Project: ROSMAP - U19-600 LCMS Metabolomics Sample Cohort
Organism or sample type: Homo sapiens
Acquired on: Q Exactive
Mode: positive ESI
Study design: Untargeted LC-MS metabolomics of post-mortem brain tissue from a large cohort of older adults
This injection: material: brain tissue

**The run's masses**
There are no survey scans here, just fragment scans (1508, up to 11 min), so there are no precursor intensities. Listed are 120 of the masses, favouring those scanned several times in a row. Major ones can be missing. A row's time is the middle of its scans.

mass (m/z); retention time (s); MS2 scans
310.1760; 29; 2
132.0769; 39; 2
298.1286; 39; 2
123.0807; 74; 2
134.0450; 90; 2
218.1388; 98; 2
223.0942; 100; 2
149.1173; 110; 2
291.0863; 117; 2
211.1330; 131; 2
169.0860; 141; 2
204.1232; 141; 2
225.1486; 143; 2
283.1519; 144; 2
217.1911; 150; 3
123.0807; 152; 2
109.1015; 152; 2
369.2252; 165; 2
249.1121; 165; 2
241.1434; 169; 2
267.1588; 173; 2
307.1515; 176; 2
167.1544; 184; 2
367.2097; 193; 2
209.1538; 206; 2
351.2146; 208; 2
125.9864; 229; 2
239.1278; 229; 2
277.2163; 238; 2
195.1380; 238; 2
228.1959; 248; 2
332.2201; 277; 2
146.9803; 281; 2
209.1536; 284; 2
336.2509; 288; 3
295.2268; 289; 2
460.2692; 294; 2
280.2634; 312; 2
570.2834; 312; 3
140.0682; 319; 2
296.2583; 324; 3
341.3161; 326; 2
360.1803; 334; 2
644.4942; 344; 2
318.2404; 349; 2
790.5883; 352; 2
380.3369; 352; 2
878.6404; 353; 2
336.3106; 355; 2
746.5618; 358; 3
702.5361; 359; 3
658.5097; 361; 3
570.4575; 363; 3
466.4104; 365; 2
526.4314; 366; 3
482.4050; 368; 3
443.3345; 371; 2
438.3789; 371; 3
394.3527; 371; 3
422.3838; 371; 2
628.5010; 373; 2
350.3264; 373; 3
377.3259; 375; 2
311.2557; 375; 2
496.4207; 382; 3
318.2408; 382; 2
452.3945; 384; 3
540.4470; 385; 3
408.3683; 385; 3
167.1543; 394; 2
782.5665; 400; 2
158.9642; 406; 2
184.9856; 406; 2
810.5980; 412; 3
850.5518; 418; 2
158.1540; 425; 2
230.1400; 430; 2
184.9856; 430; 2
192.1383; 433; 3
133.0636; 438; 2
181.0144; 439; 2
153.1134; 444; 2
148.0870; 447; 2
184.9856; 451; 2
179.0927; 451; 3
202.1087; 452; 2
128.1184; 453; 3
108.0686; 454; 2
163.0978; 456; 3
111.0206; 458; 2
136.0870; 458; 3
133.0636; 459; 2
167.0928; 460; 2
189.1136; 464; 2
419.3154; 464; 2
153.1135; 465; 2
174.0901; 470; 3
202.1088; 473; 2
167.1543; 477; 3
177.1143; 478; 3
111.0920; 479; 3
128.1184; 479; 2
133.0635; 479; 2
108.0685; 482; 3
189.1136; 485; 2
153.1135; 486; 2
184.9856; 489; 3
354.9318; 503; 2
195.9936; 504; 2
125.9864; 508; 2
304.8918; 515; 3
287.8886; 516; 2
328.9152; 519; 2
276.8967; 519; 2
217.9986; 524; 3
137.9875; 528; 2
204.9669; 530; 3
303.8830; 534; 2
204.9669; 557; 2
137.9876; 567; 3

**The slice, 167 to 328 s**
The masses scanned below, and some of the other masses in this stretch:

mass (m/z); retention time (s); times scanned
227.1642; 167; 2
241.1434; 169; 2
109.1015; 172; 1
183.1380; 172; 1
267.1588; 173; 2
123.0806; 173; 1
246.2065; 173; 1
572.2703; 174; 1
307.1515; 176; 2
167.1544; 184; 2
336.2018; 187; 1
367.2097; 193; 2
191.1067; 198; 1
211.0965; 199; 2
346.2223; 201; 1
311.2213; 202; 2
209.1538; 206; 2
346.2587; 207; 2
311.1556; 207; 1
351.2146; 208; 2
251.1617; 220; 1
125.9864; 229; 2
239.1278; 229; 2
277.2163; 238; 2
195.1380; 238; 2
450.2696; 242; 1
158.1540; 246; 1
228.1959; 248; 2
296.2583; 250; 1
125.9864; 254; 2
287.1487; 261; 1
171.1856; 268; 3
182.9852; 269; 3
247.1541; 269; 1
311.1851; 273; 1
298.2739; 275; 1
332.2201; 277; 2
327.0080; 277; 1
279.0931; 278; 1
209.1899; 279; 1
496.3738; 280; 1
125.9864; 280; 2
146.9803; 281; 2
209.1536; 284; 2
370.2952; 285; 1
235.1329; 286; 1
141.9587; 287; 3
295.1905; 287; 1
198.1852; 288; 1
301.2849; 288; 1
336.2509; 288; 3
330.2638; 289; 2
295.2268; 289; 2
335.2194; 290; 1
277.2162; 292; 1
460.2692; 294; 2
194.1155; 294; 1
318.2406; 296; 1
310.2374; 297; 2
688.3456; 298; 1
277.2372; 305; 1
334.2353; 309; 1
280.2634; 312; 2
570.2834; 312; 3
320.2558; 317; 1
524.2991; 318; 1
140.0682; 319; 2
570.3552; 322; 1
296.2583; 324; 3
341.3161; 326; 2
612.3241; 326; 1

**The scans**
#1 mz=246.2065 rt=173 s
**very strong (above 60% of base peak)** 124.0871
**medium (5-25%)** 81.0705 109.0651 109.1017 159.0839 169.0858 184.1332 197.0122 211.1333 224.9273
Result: Best ion formula, uncertain: C13H28NO3+. A better scan would help confirm this.

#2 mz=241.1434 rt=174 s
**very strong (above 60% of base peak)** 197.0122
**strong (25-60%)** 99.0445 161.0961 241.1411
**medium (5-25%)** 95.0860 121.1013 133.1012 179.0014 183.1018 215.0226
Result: Ion formula C13H21O4+; adduct and structure open. A better scan would help confirm this.
Assigned peaks: m/z 95.0860 C7H11+; m/z 99.0445 C5H7O2+; m/z 121.1013 C9H13+; m/z 133.1012 C10H13+; m/z 161.0961 C11H13O+; m/z 183.1018 C10H15O3+ (C3H6O lost)

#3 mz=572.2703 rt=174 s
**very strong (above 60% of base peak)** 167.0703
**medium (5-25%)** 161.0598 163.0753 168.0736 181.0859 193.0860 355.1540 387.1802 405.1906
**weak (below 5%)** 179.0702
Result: [M+NH4]+ of C27H38O12; a weak lead is Ssioriside, COc1cc(CC(CO)C(COC2OCC(O)C(O)C2O)Cc2cc(OC)c(O)c(OC)c2)cc(OC)c1O or something close to it. Class: Lignan glycosides.
Assigned peaks: m/z 161.0598 C10H9O2+; m/z 163.0753 C10H11O2+; m/z 167.0703 C9H11O3+; m/z 179.0702 C10H11O3+; m/z 181.0859 C10H13O3+; m/z 193.0860 C11H13O3+

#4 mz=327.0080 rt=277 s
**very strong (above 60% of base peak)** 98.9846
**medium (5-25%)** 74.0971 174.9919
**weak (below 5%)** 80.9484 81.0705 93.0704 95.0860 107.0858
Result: Best ion formula, uncertain: C9H19Cl3O4P+.

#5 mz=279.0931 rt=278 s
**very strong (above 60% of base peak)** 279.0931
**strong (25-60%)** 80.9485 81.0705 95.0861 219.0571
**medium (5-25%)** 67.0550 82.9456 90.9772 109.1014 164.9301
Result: Best ion formula, uncertain: C18H16OP+.

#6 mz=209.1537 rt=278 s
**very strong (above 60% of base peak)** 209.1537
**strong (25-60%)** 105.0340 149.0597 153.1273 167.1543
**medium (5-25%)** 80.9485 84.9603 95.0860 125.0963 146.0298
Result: Best ion formula, uncertain: C13H21O2+.
Assigned peaks: m/z 95.0860 C7H11+; m/z 105.0340 C7H5O+; m/z 125.0963 C8H13O+ (C5H8O lost); m/z 153.1273 C10H17O+ (C3H4O lost); m/z 209.1537 C13H21O2+ precursor

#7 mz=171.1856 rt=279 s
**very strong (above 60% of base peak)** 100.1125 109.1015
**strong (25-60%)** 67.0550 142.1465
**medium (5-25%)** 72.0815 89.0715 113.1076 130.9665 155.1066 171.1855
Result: Likely formula C10H22N2 ([M+H]+, ion C10H23N2+).
Assigned peaks: m/z 67.0550 C5H7+; m/z 72.0815 C4H10N+ (C6H13N lost); m/z 100.1125 C6H14N+ (C4H9N lost); m/z 113.1076 C6H13N2+ (C4H10 lost); m/z 171.1855 C10H23N2+ precursor

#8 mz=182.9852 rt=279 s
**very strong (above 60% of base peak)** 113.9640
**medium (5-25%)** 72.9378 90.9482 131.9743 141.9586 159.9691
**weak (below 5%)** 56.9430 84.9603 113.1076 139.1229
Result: Reads as inorganic or metal-containing ion.

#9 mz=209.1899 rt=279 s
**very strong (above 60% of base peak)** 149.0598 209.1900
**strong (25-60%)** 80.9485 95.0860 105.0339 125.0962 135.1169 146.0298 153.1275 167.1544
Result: Ion formula C14H25O+; adduct and structure open.
Assigned peaks: m/z 95.0860 C7H11+; m/z 125.0962 C8H13O+ (C6H12 lost); m/z 135.1169 C10H15+ (C4H10O lost); m/z 153.1275 C10H17O+ (C4H8 lost); m/z 209.1900 C14H25O+ precursor
Candidates for C14H26O2 [M+H-H2O]+, with the chance of each: 23% 2,4,7,9-Tetramethyl-5-decyne-4,7-diol, CC(C)CC(C)(O)C#CC(C)(O)CC(C)C; 77% other

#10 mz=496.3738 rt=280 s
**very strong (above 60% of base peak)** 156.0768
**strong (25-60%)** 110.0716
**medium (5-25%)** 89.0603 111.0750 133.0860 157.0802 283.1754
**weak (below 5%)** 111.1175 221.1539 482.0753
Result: By mass alone: 156.0768 C6H10N3O2+, 133.0860 C6H13O3+, 110.0716 C5H8N3+, 89.0603 C4H9O2+. Commonly read as 110.0716 (histidine immonium), though other structures fit. Formula candidates: C27H50N3O5+, score 0.10. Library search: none.

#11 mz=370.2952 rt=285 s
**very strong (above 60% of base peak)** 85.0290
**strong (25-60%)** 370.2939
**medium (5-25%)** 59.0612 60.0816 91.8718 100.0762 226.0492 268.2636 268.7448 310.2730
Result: Likely formula C21H40NO4 ([M]+, ion C21H40NO4+). Class: Fatty Acyls.
Assigned peaks: m/z 60.0816 C3H10N+; m/z 85.0290 C4H5O2+; m/z 100.0762 C5H10NO+; m/z 268.2636 C17H34NO+; m/z 370.2939 C21H40NO4+ precursor

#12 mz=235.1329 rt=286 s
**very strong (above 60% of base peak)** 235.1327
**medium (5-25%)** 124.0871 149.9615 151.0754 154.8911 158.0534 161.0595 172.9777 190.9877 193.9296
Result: Ion formula C14H19O3+; adduct and structure open. A better scan would help confirm this.

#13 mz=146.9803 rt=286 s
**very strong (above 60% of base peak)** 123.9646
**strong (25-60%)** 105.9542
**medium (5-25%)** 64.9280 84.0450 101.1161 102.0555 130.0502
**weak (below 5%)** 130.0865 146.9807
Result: Reads as inorganic or metal-containing ion.

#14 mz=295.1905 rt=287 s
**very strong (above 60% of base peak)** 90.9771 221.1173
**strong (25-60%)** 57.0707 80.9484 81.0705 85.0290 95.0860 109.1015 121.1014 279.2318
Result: Best ion formula, uncertain: C17H27O4+.
Assigned peaks: m/z 57.0707 C4H9+; m/z 81.0705 C6H9+; m/z 85.0290 C4H5O2+; m/z 95.0860 C7H11+; m/z 109.1015 C8H13+; m/z 121.1014 C9H13+; m/z 221.1173 C13H17O3+ (C4H10O lost)

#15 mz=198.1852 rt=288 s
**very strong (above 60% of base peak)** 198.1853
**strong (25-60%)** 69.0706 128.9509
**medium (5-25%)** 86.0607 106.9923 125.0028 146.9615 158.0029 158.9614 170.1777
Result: Reads as inorganic or metal-containing ion. A better scan would help confirm this.

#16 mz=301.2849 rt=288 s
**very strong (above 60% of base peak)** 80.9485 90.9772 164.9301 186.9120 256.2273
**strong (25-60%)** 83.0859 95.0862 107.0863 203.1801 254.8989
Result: Best ion formula, uncertain: C17H37N2O2+. Some main peaks are unassigned, so the spectrum may be mixed.

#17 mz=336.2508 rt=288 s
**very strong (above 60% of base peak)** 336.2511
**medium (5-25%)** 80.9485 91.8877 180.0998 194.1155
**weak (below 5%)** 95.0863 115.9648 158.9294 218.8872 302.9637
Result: Best ion formula, uncertain: C18H35NNaO3+. A better scan would help confirm this.

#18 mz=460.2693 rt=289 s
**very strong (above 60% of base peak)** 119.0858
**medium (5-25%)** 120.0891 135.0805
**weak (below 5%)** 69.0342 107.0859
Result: Formula candidates: C26H38NO6+, score 0.82. Under C26H38NO6+: fragment formulas: 135.0805 C9H11O+, 119.0858 C9H11+, 107.0859 C8H11+. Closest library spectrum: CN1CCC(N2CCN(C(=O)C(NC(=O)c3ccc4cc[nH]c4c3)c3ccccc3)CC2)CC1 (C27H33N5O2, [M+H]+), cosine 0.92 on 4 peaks; too weak to name it.

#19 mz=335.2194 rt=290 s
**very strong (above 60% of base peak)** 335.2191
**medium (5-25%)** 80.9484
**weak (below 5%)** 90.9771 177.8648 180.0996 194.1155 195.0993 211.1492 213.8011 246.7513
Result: Ion formula C18H32NaO4+; adduct and structure open. A better scan would help confirm this.

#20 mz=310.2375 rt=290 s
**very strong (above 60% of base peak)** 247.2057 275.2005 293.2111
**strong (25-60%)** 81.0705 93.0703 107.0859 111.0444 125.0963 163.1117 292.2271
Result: Tentatively the lipid FA 18:3;O2 amide (C18H31NO3, [M+H]+).
Assigned peaks: m/z 81.0705 C6H9+; m/z 93.0703 C7H9+; m/z 107.0859 C8H11+; m/z 111.0444 C6H7O2+; m/z 125.0963 C8H13O+; m/z 163.1117 C11H15O+; m/z 247.2057 C17H27O+ (CH5NO2 lost); m/z 275.2005 C18H27O2+ (H2O + NH3 lost); m/z 292.2271 C18H30NO2+ (H2O lost); m/z 293.2111 C18H29O3+ (NH3 lost)

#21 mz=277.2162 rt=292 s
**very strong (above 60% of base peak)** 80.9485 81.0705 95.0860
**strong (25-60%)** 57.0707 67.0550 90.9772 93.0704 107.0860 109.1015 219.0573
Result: Ion formula C18H29O2+; adduct and structure open. May be an in-source fragment.
Assigned peaks: m/z 57.0707 C4H9+; m/z 67.0550 C5H7+; m/z 81.0705 C6H9+; m/z 93.0704 C7H9+; m/z 95.0860 C7H11+; m/z 107.0860 C8H11+; m/z 109.1015 C8H13+

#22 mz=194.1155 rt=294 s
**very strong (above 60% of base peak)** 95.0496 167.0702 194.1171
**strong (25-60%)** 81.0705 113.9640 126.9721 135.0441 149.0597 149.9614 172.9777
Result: Reads as inorganic or metal-containing ion. A better scan would help confirm this.

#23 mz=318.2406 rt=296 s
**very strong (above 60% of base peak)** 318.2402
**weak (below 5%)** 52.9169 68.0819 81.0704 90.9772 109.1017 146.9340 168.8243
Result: Ion formula C18H33NNaO2+; adduct and structure open. Another ion of the same compound would help confirm this.

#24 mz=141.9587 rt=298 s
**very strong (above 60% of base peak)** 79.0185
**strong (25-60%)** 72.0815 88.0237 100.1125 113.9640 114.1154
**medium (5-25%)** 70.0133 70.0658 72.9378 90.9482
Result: Probably not a sample metabolite as such: iron adduct ion, FeC3H4NO2+. A better scan would help confirm this.

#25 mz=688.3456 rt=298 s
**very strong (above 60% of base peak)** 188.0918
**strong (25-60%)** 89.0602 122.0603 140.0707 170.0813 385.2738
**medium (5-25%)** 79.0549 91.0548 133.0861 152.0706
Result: Likely formula C33H54NO12P ([M+H]+, ion C33H55NO12P+). A better scan would help confirm this.
Assigned peaks: m/z 79.0549 C6H7+; m/z 89.0602 C4H9O2+; m/z 91.0548 C7H7+; m/z 122.0603 C7H8NO+; m/z 133.0861 C6H13O3+; m/z 140.0707 C7H10NO2+; m/z 152.0706 C8H10NO2+; m/z 170.0813 C8H12NO3+; m/z 188.0918 C8H14NO4+; m/z 385.2738 C25H37O3+
Candidates for C33H54NO12P [M+H]+, with the chance of each: 26% CCC=CCC=CCC=CCC=CCC=CCC=CCCC(=O)OCC(O)COP(=O)(O)OCCNCC1(O)OCC(O)C(O)C1O; 21% CCC=CCC=CCC=CCC=CCC=CCC=CCCC(=O)OC(CO)COP(=O)(O)OCCNCC1(O)OCC(O)C(O)C1O; 53% other

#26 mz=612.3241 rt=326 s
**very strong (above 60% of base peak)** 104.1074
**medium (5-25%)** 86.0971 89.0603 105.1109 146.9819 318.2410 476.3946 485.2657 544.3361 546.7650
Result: By mass alone: 104.1074 C5H14NO+, 89.0603 C4H9O2+, 86.0971 C5H12N+. Commonly read as 104.1074 (choline), 86.0971 (leucine or isoleucine immonium), though other structures fit. Formula: undetermined. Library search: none.

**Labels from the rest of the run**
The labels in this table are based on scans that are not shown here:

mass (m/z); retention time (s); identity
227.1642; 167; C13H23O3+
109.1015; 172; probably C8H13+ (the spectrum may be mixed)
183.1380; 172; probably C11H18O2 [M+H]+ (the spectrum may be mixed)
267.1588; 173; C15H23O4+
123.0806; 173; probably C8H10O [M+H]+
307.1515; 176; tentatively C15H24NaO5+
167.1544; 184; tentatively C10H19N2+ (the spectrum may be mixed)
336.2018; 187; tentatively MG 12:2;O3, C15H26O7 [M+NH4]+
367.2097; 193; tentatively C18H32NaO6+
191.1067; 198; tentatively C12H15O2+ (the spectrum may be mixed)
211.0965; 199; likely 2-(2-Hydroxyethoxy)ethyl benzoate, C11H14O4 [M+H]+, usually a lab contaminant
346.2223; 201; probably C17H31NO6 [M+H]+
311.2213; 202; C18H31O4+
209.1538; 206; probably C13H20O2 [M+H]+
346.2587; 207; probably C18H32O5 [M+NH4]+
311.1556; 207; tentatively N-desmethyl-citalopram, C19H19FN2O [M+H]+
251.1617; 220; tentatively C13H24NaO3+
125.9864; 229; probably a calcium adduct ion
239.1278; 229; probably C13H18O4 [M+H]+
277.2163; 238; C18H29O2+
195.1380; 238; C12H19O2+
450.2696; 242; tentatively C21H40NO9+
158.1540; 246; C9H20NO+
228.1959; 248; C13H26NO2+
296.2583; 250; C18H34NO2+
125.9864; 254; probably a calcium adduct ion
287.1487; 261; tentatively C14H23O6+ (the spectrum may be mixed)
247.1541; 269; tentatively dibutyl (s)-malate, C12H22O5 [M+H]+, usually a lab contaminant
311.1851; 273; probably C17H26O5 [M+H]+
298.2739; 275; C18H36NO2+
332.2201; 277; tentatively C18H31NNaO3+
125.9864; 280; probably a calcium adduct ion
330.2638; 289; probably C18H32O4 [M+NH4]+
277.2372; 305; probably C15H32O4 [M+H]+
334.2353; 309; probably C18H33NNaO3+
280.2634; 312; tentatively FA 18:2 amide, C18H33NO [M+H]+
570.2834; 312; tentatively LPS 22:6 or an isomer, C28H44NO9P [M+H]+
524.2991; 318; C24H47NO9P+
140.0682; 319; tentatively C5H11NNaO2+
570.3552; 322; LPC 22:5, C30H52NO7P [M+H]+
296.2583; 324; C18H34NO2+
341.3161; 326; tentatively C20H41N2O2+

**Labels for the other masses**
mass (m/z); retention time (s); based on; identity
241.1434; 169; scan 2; probably C13H21O4+
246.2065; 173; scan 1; tentatively C13H28NO3+
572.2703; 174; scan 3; tentatively Ssioriside or an isomer, C27H38O12 [M+NH4]+
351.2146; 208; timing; probably [M+Na]+ of the molecule that gives 346.2587 (C18H32O5)
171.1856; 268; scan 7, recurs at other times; probably C10H22N2 [M+H]+ (perhaps background, or a peak's tail)
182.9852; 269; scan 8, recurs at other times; probably an inorganic or metal-containing ion (perhaps background, or a peak's tail)
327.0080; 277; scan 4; tentatively C9H19Cl3O4P+
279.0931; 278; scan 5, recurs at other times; tentatively C18H16OP+ (perhaps background, or a peak's tail)
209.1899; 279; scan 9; C14H25O+
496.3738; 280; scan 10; unknown
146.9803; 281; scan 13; probably an inorganic or metal-containing ion
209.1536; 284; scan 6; tentatively C13H21O2+
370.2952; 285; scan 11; probably C21H40NO4 [M]+
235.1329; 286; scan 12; probably C14H19O3+
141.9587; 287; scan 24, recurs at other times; probably an iron adduct ion (perhaps background, or a peak's tail)
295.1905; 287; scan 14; tentatively C17H27O4+
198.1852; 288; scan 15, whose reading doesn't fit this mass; unknown
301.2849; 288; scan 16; tentatively C17H37N2O2+ (the spectrum may be mixed)
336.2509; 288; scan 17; tentatively C18H35NNaO3+
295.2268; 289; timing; probably [M+H-H2O]+ of the molecule that gives 330.2638 (C18H32O4)
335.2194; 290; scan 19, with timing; probably [M+Na]+ of the molecule that gives 330.2638 (C18H32O4)
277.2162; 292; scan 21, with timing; probably [M+H-2H2O]+ of the molecule that gives 330.2638 (C18H32O4)
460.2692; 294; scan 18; unknown
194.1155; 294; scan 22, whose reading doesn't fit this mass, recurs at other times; unknown (perhaps background, or a peak's tail)
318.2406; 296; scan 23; probably C18H33NNaO2+
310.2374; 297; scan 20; tentatively FA 18:3;O2 amide, C18H31NO3 [M+H]+
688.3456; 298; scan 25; probably C33H54NO12P [M+H]+
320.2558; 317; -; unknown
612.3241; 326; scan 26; unknown

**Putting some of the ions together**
- At 207 s, 2 masses probably come from one molecule, C18H32O5: 346.2587 [M+NH4]+ and 351.2146 [M+Na]+.
- At 289 s, 4 masses probably come from one molecule, C18H32O4: 330.2638 [M+NH4]+, 335.2194 [M+Na]+, 295.2268 [M+H-H2O]+ and 277.2162 [M+H-2H2O]+.